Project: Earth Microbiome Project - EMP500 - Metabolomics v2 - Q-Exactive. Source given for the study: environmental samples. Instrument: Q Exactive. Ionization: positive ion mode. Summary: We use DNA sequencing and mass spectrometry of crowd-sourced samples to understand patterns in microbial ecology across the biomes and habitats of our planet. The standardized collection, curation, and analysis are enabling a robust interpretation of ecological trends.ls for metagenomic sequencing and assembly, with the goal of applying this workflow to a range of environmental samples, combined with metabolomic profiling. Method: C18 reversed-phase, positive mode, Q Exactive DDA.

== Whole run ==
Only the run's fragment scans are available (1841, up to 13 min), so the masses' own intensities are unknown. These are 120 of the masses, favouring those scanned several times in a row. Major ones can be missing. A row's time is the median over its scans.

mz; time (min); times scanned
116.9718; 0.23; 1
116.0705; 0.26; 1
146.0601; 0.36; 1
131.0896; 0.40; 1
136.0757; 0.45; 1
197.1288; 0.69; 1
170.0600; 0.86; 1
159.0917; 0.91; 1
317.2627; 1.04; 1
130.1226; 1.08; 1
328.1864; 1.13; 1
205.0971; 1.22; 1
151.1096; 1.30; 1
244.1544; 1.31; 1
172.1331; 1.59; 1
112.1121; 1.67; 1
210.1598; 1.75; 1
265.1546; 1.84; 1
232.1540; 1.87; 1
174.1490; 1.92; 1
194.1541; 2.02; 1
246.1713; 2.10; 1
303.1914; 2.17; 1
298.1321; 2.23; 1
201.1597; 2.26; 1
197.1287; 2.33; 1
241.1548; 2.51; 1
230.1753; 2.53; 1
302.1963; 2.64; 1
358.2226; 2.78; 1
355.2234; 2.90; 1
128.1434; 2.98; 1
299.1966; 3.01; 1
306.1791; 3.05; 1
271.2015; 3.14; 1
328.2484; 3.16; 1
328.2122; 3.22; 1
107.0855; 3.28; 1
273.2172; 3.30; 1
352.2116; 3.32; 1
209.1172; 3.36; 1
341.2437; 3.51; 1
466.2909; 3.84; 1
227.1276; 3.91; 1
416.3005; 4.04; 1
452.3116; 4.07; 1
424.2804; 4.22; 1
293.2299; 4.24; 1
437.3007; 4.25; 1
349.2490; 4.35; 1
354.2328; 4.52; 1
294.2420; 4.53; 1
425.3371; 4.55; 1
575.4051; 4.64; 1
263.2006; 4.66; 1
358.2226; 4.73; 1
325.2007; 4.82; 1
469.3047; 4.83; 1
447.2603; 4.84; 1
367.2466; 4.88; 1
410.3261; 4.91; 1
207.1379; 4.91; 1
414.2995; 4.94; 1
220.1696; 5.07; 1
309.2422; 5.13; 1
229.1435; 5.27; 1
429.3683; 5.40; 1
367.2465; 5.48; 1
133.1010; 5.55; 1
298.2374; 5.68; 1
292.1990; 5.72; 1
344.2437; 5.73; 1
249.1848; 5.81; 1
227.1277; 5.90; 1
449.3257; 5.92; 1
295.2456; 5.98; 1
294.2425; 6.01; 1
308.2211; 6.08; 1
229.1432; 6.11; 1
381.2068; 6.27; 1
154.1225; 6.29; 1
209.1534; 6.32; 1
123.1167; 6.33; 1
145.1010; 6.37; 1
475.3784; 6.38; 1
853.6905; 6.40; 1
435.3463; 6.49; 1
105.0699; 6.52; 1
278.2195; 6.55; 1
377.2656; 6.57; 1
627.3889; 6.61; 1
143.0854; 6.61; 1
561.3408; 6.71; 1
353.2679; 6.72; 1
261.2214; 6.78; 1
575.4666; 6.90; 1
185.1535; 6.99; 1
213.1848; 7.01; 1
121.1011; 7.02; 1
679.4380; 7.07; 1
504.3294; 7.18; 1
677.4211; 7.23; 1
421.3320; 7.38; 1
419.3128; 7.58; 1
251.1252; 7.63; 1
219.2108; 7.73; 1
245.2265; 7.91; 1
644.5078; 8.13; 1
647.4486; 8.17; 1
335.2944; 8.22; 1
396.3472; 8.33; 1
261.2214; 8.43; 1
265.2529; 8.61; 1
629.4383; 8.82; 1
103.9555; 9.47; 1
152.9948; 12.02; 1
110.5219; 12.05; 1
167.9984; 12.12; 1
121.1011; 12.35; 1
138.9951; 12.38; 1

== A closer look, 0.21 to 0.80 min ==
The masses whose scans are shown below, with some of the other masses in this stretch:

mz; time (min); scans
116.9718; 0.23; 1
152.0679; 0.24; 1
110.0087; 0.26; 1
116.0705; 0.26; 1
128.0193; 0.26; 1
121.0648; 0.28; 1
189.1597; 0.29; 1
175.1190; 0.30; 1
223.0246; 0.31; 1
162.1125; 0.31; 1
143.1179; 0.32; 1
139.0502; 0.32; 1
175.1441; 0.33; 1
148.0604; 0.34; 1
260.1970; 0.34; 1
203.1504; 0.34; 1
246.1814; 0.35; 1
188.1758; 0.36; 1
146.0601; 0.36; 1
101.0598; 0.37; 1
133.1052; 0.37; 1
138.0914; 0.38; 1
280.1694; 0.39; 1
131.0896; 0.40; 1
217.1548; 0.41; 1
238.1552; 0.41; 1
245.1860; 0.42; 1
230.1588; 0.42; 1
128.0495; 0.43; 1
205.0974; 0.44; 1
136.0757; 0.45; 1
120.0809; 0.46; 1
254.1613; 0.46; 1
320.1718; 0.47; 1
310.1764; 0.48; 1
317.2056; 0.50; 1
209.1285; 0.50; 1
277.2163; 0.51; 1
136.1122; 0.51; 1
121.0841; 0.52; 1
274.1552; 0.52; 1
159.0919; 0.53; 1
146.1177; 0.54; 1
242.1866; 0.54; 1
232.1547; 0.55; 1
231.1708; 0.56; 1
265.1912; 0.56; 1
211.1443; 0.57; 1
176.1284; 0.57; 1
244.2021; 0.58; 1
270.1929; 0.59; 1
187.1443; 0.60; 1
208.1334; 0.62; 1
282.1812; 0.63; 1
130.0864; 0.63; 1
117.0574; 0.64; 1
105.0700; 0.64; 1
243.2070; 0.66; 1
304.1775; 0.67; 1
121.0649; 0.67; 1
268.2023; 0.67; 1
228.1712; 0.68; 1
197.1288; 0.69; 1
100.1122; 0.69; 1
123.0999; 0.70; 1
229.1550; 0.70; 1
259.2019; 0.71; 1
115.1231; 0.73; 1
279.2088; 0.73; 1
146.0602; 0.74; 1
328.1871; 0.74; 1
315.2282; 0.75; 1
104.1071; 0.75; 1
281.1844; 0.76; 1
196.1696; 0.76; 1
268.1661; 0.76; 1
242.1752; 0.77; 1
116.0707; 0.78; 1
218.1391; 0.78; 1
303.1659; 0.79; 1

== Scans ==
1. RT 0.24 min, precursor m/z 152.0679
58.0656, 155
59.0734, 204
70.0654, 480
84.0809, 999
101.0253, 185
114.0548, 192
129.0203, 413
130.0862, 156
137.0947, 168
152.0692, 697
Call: Best ion formula, uncertain: C6H11NNaO2+. Another ion of the same compound would help confirm this. Confidence 0.85.
Peak assignments:
  152.0692 C6H11NNaO2+ (precursor)
  114.0548 C5H8NO2+
  84.0809 C5H10N+
  70.0654 C4H8N+
  58.0656 C3H8N+

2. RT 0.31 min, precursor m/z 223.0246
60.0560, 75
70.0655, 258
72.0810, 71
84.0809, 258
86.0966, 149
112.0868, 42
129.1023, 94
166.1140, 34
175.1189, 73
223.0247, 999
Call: No confident match or formula.

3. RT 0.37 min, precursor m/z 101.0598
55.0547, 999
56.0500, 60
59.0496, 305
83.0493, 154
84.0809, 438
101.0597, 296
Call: Neutral losses: H2O to 83.0493, C2H2O to 59.0496, CH2O2 to 55.0547. Low-mass fragments fit 83.0493 C5H7O+, 59.0496 C3H7O+, 56.0500 C3H6N+, 55.0547 C4H7+.

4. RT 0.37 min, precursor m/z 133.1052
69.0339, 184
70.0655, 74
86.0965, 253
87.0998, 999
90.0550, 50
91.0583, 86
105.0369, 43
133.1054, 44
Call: The ion is C6H14NO2+. What was isolated is the M+1 isotope of that ion.

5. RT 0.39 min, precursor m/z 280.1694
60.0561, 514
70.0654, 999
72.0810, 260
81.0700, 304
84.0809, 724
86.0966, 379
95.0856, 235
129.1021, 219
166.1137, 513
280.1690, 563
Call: Best ion formula, uncertain: C19H22NO+. Confidence 0.78.
Peak assignments:
  280.1690 C19H22NO+ (precursor)
  95.0856 C7H11+
  86.0966 C5H12N+
  84.0809 C5H10N+
  81.0700 C6H9+
  72.0810 C4H10N+
  70.0654 C4H8N+

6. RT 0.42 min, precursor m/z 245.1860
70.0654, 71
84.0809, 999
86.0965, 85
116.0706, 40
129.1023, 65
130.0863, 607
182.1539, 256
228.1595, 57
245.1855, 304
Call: Likely formula C12H24N2O3 ([M+H]+, ion C12H25N2O3+). Confidence 0.83. Class: Carboxylic acids and derivatives.
Peak assignments:
  245.1855 C12H25N2O3+ (precursor)
  228.1595 C12H22NO3+
  182.1539 C11H20NO+
  130.0863 C6H12NO2+
  129.1023 C6H13N2O+
  116.0706 C5H10NO2+
  86.0965 C5H12N+
  84.0809 C5H10N+
  70.0654 C4H8N+

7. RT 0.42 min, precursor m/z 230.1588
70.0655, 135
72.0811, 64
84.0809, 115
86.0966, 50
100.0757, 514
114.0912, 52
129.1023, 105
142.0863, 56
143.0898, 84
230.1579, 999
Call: Low-mass fragments fit 114.0912 C6H12NO+, 100.0757 C5H10NO+, 86.0966 C5H12N+, 84.0809 C5H10N+, 72.0811 C4H10N+, 70.0655 C4H8N+.

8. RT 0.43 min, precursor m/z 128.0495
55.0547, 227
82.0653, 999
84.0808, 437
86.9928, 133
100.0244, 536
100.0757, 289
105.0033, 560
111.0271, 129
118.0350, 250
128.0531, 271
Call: The ion is C9H6N+. Another ion of the same compound would help confirm this. Much of the strong signal is not assigned to this ion.

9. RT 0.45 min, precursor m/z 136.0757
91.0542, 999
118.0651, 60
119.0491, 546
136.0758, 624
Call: The ion is C8H10NO+. Confidence 1.00.
Peak assignments:
  136.0758 C8H10NO+ (precursor)
  119.0491 C8H7O+
  118.0651 C8H8N+
  91.0542 C7H7+

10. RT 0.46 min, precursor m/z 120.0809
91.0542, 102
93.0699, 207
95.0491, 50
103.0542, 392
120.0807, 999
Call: The ion is C8H10N+. Confidence 1.00.
Peak assignments:
  120.0807 C8H10N+ (precursor)
  103.0542 C8H7+
  93.0699 C7H9+
  91.0542 C7H7+

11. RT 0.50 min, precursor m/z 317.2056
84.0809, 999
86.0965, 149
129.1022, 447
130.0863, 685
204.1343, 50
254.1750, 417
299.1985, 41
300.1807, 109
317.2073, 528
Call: Likely formula C15H28N2O5 ([M+H]+, ion C15H29N2O5+). Confidence 0.84. Class: Carboxylic acids and derivatives.
Peak assignments:
  317.2073 C15H29N2O5+ (precursor)
  300.1807 C15H26NO5+
  254.1750 C14H24NO3+
  130.0863 C6H12NO2+
  129.1022 C6H13N2O+
  86.0965 C5H12N+
  84.0809 C5H10N+

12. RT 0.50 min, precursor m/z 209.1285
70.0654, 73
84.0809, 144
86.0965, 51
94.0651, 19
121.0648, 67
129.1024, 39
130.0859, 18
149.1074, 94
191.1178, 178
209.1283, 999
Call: The ion is C11H17N2O2+. Confidence 0.99.
Peak assignments:
  209.1283 C11H17N2O2+ (precursor)
  191.1178 C11H15N2O+
  149.1074 C9H13N2+
  130.0859 C6H12NO2+
  129.1024 C6H13N2O+
  121.0648 C8H9O+
  94.0651 C6H8N+
  86.0965 C5H12N+
  84.0809 C5H10N+
  70.0654 C4H8N+

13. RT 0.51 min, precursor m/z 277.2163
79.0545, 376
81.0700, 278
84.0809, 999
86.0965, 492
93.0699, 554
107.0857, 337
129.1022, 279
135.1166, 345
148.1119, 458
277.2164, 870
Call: Low-mass fragments fit 135.1166 C10H15+, 107.0857 C8H11+, 93.0699 C7H9+, 86.0965 C5H12N+, 84.0809 C5H10N+, 81.0700 C6H9+, 79.0545 C6H7+.

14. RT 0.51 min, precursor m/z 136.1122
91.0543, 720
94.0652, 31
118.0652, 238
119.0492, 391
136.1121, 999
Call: The ion is C9H14N+. Confidence 1.00.
Peak assignments:
  136.1121 C9H14N+ (precursor)
  94.0652 C6H8N+
  91.0543 C7H7+

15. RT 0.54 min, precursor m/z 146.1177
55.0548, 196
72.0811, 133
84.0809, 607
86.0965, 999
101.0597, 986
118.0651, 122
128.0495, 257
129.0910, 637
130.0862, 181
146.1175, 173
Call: The ion is C7H16NO2+. Confidence 1.00.
Peak assignments:
  146.1175 C7H16NO2+ (precursor)
  130.0862 C6H12NO2+
  129.0910 C7H13O2+
  101.0597 C5H9O2+
  86.0965 C5H12N+
  84.0809 C5H10N+
  72.0811 C4H10N+
  55.0548 C4H7+

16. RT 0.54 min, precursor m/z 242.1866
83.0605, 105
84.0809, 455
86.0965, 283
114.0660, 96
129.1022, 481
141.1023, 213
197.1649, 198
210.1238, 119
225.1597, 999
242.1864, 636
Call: Likely formula C12H23N3O2 ([M+H]+, ion C12H24N3O2+). Confidence 0.72.
Peak assignments:
  242.1864 C12H24N3O2+ (precursor)
  225.1597 C12H21N2O2+
  197.1649 C11H21N2O+
  141.1023 C7H13N2O+
  129.1022 C6H13N2O+
  114.0660 C4H8N3O+
  86.0965 C5H12N+
  84.0809 C5H10N+
  83.0605 C4H7N2+
Ranked candidates for C12H23N3O2 [M+H]+:
  3-(4-aminobutyl)-6-(2-methylpropyl)piperazine-2,5-dione, CC(C)CC1NC(=O)C(CCCCN)NC1=O (0.40)
  3-(4-aminobutyl)-6-[(2S)-butan-2-yl]piperazine-2,5-dione, CCC(C)C1NC(=O)C(CCCCN)NC1=O (in silico) (0.10)
  other (0.50)

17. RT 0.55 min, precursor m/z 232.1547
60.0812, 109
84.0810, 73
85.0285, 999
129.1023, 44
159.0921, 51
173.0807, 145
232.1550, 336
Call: CAR 4:0, C11H22NO4, [M]+ (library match). Branching and the place of the chain on the backbone are not determined.
Peak assignments:
  232.1550 C11H22NO4+ (precursor)
  173.0807 C8H13O4+
  85.0285 C4H5O2+
  60.0812 C3H10N+

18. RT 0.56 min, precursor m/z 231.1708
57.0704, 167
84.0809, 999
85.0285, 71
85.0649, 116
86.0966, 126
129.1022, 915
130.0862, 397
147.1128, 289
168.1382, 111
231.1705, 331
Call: Likely formula C11H22N2O3 ([M+H]+, ion C11H23N2O3+). Confidence 0.98. Class: Carboxylic acids and derivatives.
Peak assignments:
  231.1705 C11H23N2O3+ (precursor)
  168.1382 C10H18NO+
  147.1128 C6H15N2O2+
  130.0862 C6H12NO2+
  129.1022 C6H13N2O+
  86.0966 C5H12N+
  85.0649 C5H9O+
  85.0285 C4H5O2+
  84.0809 C5H10N+
  57.0704 C4H9+
Ranked candidates for C11H22N2O3 [M+H]+:
  6-amino-2-(3-methylbutanoylamino)hexanoic acid, CC(C)CC(=O)NC(CCCCN)C(=O)O (0.12)
  Lys-C5:0, CCCCC(=O)NC(CCCCN)C(=O)O (in silico) (0.12)
  2-amino-6-(pentanoylamino)hexanoic acid, CCCCC(=O)NCCCCC(N)C(=O)O (in silico) (0.03)
  other (0.73)

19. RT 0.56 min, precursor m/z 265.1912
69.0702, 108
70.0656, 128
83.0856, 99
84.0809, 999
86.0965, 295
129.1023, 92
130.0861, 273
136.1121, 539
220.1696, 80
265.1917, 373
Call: Best ion formula, uncertain: C15H25N2O2+. Confidence 0.80.
Peak assignments:
  265.1917 C15H25N2O2+ (precursor)
  220.1696 C14H22NO+
  136.1121 C9H14N+
  130.0861 C6H12NO2+
  129.1023 C6H13N2O+
  86.0965 C5H12N+
  84.0809 C5H10N+
  83.0856 C6H11+
  70.0656 C4H8N+
  69.0702 C5H9+

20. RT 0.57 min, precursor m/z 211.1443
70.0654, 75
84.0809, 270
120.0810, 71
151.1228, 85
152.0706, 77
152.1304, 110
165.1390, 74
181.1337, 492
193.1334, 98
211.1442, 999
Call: The ion is C11H19N2O2+. Confidence 0.92.
Peak assignments:
  211.1442 C11H19N2O2+ (precursor)
  193.1334 C11H17N2O+
  181.1337 C10H17N2O+
  165.1390 C10H17N2+
  152.0706 C8H10NO2+
  151.1228 C9H15N2+
  120.0810 C8H10N+
  84.0809 C5H10N+
  70.0654 C4H8N+

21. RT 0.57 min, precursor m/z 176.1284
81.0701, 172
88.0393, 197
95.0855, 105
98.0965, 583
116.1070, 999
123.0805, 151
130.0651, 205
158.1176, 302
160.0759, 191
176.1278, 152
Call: Likely formula C8H17NO3 ([M+H]+, ion C8H18NO3+). Confidence 0.96. Class: Carboxylic acids and derivatives.
Peak assignments:
  176.1278 C8H18NO3+ (precursor)
  158.1176 C8H16NO2+
  123.0805 C8H11O+
  116.1070 C6H14NO+
  98.0965 C6H12N+
  95.0855 C7H11+
  88.0393 C3H6NO2+
  81.0701 C6H9+
Ranked candidates for C8H17NO3 [M+H]+:
  CCCCC(O)C(N)CC(=O)O (in silico) (0.05)
  Statine, CC(C)CC(N)C(O)CC(=O)O (0.05)
  other (0.90)

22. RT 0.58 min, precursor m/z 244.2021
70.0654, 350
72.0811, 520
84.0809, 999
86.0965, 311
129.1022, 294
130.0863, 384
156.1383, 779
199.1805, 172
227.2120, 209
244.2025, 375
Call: Likely formula C12H25N3O2 ([M+H]+, ion C12H26N3O2+). Confidence 0.85. Class: Carboxylic acids and derivatives. This scan alone may not settle the call.
Peak assignments:
  244.2025 C12H26N3O2+ (precursor)
  199.1805 C11H23N2O+
  156.1383 C9H18NO+
  130.0863 C6H12NO2+
  129.1022 C6H13N2O+
  86.0965 C5H12N+
  84.0809 C5H10N+
  72.0811 C4H10N+
  70.0654 C4H8N+
Ranked candidates for C12H25N3O2 [M+H]+:
  CCC(=O)NCCCCNCCCNC(C)=O (in silico) (0.09)
  CCC(=O)NCCCNCCCCNC(C)=O (in silico) (0.04)
  other (0.87)

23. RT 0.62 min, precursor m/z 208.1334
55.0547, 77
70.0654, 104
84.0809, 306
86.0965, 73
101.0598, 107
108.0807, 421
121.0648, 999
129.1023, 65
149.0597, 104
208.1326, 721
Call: The ion is C12H18NO2+. Confidence 0.99.
Peak assignments:
  208.1326 C12H18NO2+ (precursor)
  149.0597 C9H9O2+
  121.0648 C8H9O+
  108.0807 C7H10N+
  101.0598 C5H9O2+
  86.0965 C5H12N+
  84.0809 C5H10N+
  70.0654 C4H8N+
  55.0547 C4H7+

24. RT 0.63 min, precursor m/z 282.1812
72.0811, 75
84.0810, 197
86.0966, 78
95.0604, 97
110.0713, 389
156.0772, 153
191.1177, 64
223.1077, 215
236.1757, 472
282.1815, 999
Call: [M+H]+ of C14H23N3O3; probably 3-(1H-imidazol-5-yl)-2-(octanoylamino)propanoic acid, CCCCCCCC(=O)NC(Cc1cnc[nH]1)C(=O)O or a near isomer. Confidence 0.77. Class: Carboxylic acids and derivatives.
Peak assignments:
  282.1815 C14H24N3O3+ (precursor)
  236.1757 C13H22N3O+
  223.1077 C11H15N2O3+
  191.1177 C11H15N2O+
  156.0772 C6H10N3O2+
  110.0713 C5H8N3+
  95.0604 C5H7N2+
  86.0966 C5H12N+
  84.0810 C5H10N+
  72.0811 C4H10N+
Ranked candidates for C14H23N3O3 [M+H]+:
  3-(1H-imidazol-5-yl)-2-(octanoylamino)propanoic acid, CCCCCCCC(=O)NC(Cc1cnc[nH]1)C(=O)O (0.10)
  other (0.90)

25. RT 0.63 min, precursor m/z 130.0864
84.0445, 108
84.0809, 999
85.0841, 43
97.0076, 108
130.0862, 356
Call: Likely formula C6H11NO2 ([M+H]+, ion C6H12NO2+). Confidence 0.97. Class: Carboxylic acids and derivatives.
Peak assignments:
  130.0862 C6H12NO2+ (precursor)
  84.0809 C5H10N+
  84.0445 C4H6NO+
Ranked candidates for C6H11NO2 [M+H]+:
  Pipecolic acid, O=C(O)C1CCCCN1 (0.14)
  N-Methyl-L-proline, CN1CCCC1C(=O)O (0.04)
  other (0.82)

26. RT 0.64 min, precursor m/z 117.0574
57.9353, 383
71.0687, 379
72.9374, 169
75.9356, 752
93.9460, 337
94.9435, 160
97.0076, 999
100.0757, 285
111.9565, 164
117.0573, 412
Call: Not annotated.

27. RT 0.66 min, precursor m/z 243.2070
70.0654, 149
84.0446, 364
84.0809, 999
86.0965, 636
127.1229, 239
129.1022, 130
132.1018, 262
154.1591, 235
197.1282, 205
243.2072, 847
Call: Best ion formula, uncertain: C13H27N2O2+. Confidence 0.80.
Peak assignments:
  243.2072 C13H27N2O2+ (precursor)
  154.1591 C10H20N+
  132.1018 C6H14NO2+
  129.1022 C6H13N2O+
  127.1229 C7H15N2+
  86.0965 C5H12N+
  84.0809 C5H10N+
  84.0446 C4H6NO+
  70.0654 C4H8N+

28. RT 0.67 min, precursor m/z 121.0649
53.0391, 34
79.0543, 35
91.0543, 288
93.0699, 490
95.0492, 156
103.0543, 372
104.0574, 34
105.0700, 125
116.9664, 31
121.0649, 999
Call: The ion is C8H9O+. Confidence 1.00. Class: Benzene and substituted derivatives.
Peak assignments:
  121.0649 C8H9O+ (precursor)
  103.0543 C8H7+
  95.0492 C6H7O+
  93.0699 C7H9+
  91.0543 C7H7+
  79.0543 C6H7+
  53.0391 C4H5+

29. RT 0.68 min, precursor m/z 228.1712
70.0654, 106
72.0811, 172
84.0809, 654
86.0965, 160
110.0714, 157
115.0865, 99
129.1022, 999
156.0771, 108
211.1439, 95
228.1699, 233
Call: The ion is C11H22N3O2+. Confidence 0.98. Class: Carboxylic acids and derivatives.
Peak assignments:
  228.1699 C11H22N3O2+ (precursor)
  211.1439 C11H19N2O2+
  156.0771 C6H10N3O2+
  129.1022 C6H13N2O+
  115.0865 C5H11N2O+
  110.0714 C5H8N3+
  86.0965 C5H12N+
  84.0809 C5H10N+
  72.0811 C4H10N+
  70.0654 C4H8N+

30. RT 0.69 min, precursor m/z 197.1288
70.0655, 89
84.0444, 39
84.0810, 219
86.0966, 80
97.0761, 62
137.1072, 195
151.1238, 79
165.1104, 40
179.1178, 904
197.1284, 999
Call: The ion is C10H17N2O2+. Confidence 1.00.
Peak assignments:
  197.1284 C10H17N2O2+ (precursor)
  179.1178 C10H15N2O+
  151.1238 C9H15N2+
  137.1072 C8H13N2+
  97.0761 C5H9N2+
  86.0966 C5H12N+
  84.0810 C5H10N+
  84.0444 C4H6NO+
  70.0655 C4H8N+

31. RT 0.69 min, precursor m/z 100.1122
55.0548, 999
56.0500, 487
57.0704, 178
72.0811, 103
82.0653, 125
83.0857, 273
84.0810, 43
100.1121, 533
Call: Tentatively Cyclohexylamine, NC1CCCCC1 (C6H13N, [M+H]+). Confidence 0.58.
Peak assignments:
  100.1121 C6H14N+ (precursor)
  84.0810 C5H10N+
  83.0857 C6H11+
  72.0811 C4H10N+
  57.0704 C4H9+
  56.0500 C3H6N+
  55.0548 C4H7+
Ranked candidates for C6H13N [M+H]+:
  Cyclohexylamine, NC1CCCCC1 (0.58)
  other (0.42)

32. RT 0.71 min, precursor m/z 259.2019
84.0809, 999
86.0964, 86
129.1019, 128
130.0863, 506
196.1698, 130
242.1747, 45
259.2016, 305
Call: Likely formula C13H26N2O3 ([M+H]+, ion C13H27N2O3+). Confidence 0.96. Class: Carboxylic acids and derivatives.
Peak assignments:
  259.2016 C13H27N2O3+ (precursor)
  242.1747 C13H24NO3+
  196.1698 C12H22NO+
  130.0863 C6H12NO2+
  129.1019 C6H13N2O+
  86.0964 C5H12N+
  84.0809 C5H10N+

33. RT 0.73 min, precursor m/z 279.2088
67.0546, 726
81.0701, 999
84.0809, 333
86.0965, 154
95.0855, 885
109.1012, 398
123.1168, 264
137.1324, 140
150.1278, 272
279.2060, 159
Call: Low-mass fragments fit 137.1324 C10H17+, 123.1168 C9H15+, 109.1012 C8H13+, 95.0855 C7H11+, 86.0965 C5H12N+, 84.0809 C5H10N+, 81.0701 C6H9+, 67.0546 C5H7+.

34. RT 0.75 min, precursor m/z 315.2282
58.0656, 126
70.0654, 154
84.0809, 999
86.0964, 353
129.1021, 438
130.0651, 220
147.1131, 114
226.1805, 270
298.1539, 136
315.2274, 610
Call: Best ion formula, uncertain: C16H31N2O4+. This spectrum alone may not be enough to confirm it. Confidence 0.52.
Peak assignments:
  315.2274 C16H31N2O4+ (precursor)
  226.1805 C13H24NO2+
  147.1131 C6H15N2O2+
  130.0651 C9H8N+
  129.1021 C6H13N2O+
  86.0964 C5H12N+
  84.0809 C5H10N+
  70.0654 C4H8N+
  58.0656 C3H8N+

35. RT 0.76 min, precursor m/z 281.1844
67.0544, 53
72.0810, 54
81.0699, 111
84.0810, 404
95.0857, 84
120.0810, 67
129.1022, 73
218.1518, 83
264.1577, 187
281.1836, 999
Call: Comes out with scan 32, and together they fit one molecule, C13H26N2O3, as [M+H]+ there and [M+Na]+ here. The ion is then C13H26N2NaO3+.
Peak assignments:
  281.1836 C13H26N2NaO3+ (precursor)
  264.1577 C13H23NNaO3+
  218.1518 C12H21NNaO+
  129.1022 C6H13N2O+
  120.0810 C8H10N+
  95.0857 C7H11+
  84.0810 C5H10N+
  81.0699 C6H9+
  72.0810 C4H10N+
  67.0544 C5H7+

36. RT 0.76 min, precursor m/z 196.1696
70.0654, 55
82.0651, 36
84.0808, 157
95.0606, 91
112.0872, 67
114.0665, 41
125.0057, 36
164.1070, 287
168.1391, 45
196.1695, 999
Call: Best ion formula, uncertain: C12H22NO+.

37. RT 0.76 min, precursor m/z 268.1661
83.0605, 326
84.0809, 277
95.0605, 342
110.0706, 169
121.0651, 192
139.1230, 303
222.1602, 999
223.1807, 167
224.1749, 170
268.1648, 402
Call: Neutral losses: CH2O2 to 222.1602, C5H7NO3 to 139.1230. Ranked ion formulas (unconfirmed): C13H22N3O3+, score 0.76. Top candidate: [M+H]+ of C13H21N3O3. Under C13H22N3O3+: fragment formulas: 224.1749 C12H22N3O+, 222.1602 C12H20N3O+, 139.1230 C8H15N2+, 121.0651 C8H9O+, 110.0706 C5H8N3+, 95.0605 C5H7N2+, 84.0809 C5H10N+, 83.0605 C4H7N2+.

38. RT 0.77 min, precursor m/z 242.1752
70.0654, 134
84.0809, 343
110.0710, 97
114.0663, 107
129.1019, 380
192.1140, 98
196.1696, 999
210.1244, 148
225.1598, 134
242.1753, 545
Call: Elutes with scan 32, and the two masses fit one molecule, C13H26N2O3, as [M+H]+ there and [M+H-NH3]+ here. So this ion is probably C13H24NO3+.
Peak assignments:
  242.1753 C13H24NO3+ (precursor)
  210.1244 C12H18O3+•
  196.1696 C12H22NO+
  84.0809 C5H10N+
  70.0654 C4H8N+

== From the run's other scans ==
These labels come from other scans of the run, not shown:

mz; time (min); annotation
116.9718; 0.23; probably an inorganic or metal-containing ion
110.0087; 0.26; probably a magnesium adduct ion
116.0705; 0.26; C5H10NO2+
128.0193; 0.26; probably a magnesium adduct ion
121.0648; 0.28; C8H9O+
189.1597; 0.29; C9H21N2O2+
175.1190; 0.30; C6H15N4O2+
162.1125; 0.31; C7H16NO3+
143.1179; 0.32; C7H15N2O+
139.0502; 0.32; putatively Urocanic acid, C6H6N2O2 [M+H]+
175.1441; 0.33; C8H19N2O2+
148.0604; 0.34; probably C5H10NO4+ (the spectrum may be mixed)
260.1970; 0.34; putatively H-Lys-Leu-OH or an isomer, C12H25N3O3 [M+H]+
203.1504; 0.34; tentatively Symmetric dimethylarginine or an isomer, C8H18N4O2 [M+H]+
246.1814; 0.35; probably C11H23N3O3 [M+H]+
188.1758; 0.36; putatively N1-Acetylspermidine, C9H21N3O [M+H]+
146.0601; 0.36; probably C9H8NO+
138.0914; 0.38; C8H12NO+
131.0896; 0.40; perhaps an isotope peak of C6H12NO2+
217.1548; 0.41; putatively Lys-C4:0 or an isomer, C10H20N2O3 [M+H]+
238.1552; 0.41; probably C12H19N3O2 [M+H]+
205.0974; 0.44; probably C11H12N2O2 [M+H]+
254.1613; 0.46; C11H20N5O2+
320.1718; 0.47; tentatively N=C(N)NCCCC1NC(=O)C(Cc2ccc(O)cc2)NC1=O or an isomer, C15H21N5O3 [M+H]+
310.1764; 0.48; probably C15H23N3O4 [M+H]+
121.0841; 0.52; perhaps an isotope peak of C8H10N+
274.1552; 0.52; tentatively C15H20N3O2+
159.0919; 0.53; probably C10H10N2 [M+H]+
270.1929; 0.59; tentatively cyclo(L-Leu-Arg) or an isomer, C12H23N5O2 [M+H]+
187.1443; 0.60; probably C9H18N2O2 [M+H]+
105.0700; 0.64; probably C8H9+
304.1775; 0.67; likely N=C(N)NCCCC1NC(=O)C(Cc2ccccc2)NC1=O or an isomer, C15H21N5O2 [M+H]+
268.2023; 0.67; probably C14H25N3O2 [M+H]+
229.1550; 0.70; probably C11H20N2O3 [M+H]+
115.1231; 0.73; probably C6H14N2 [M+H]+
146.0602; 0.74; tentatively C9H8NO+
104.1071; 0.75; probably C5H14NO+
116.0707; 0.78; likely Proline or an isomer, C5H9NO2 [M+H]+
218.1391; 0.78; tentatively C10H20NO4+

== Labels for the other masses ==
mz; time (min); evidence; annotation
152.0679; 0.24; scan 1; tentatively C6H11NNaO2+
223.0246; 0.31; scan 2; unknown
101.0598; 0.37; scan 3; unknown
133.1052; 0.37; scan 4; perhaps an isotope peak of C6H14NO2+
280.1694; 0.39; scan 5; tentatively C19H22NO+
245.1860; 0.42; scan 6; probably C12H24N2O3 [M+H]+
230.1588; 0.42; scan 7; unknown
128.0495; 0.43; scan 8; probably C9H6N+ (the spectrum may be mixed)
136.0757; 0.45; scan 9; C8H10NO+
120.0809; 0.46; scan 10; C8H10N+
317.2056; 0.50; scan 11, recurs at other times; probably C15H28N2O5 [M+H]+ (perhaps background, or a peak's tail)
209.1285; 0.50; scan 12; C11H17N2O2+
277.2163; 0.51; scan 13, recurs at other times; unknown (perhaps background, or a peak's tail)
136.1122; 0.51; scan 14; C9H14N+
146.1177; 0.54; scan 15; C7H16NO2+
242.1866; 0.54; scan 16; probably C12H23N3O2 [M+H]+
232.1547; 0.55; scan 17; putatively CAR 4:0, C11H22NO4 [M]+
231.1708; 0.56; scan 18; probably C11H22N2O3 [M+H]+
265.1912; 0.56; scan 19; tentatively C15H25N2O2+
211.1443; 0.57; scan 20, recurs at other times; C11H19N2O2+ (perhaps background, or a peak's tail)
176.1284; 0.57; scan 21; probably C8H17NO3 [M+H]+
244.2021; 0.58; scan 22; probably C12H25N3O2 [M+H]+
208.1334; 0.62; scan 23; C12H18NO2+
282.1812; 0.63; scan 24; likely 3-(1H-imidazol-5-yl)-2-(octanoylamino)propanoic acid or an isomer, C14H23N3O3 [M+H]+
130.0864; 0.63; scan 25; probably C6H11NO2 [M+H]+
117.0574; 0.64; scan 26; unknown
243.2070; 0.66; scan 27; tentatively C13H27N2O2+
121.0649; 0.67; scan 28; C8H9O+
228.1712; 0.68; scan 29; C11H22N3O2+
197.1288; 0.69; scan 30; C10H17N2O2+
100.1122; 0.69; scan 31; tentatively Cyclohexylamine, C6H13N [M+H]+, usually a lab contaminant
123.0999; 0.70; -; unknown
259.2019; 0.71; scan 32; probably C13H26N2O3 [M+H]+
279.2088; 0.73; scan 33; unknown
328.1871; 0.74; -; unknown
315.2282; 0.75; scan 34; tentatively C16H31N2O4+
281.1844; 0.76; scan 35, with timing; probably [M+Na]+ of the molecule that gives 259.2019 (C13H26N2O3)
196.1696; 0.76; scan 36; tentatively C12H22NO+
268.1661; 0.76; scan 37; unknown
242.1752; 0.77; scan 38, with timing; probably [M+H-NH3]+ of the molecule that gives 259.2019 (C13H26N2O3)
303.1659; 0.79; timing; probably [M+2Na-H]+ of the molecule that gives 259.2019 (C13H26N2O3)

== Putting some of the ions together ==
- At 0.71 min, 4 masses probably come from one molecule, C13H26N2O3: 259.2019 [M+H]+, 281.1844 [M+Na]+, 303.1659 [M+2Na-H]+ and 242.1752 [M+H-NH3]+.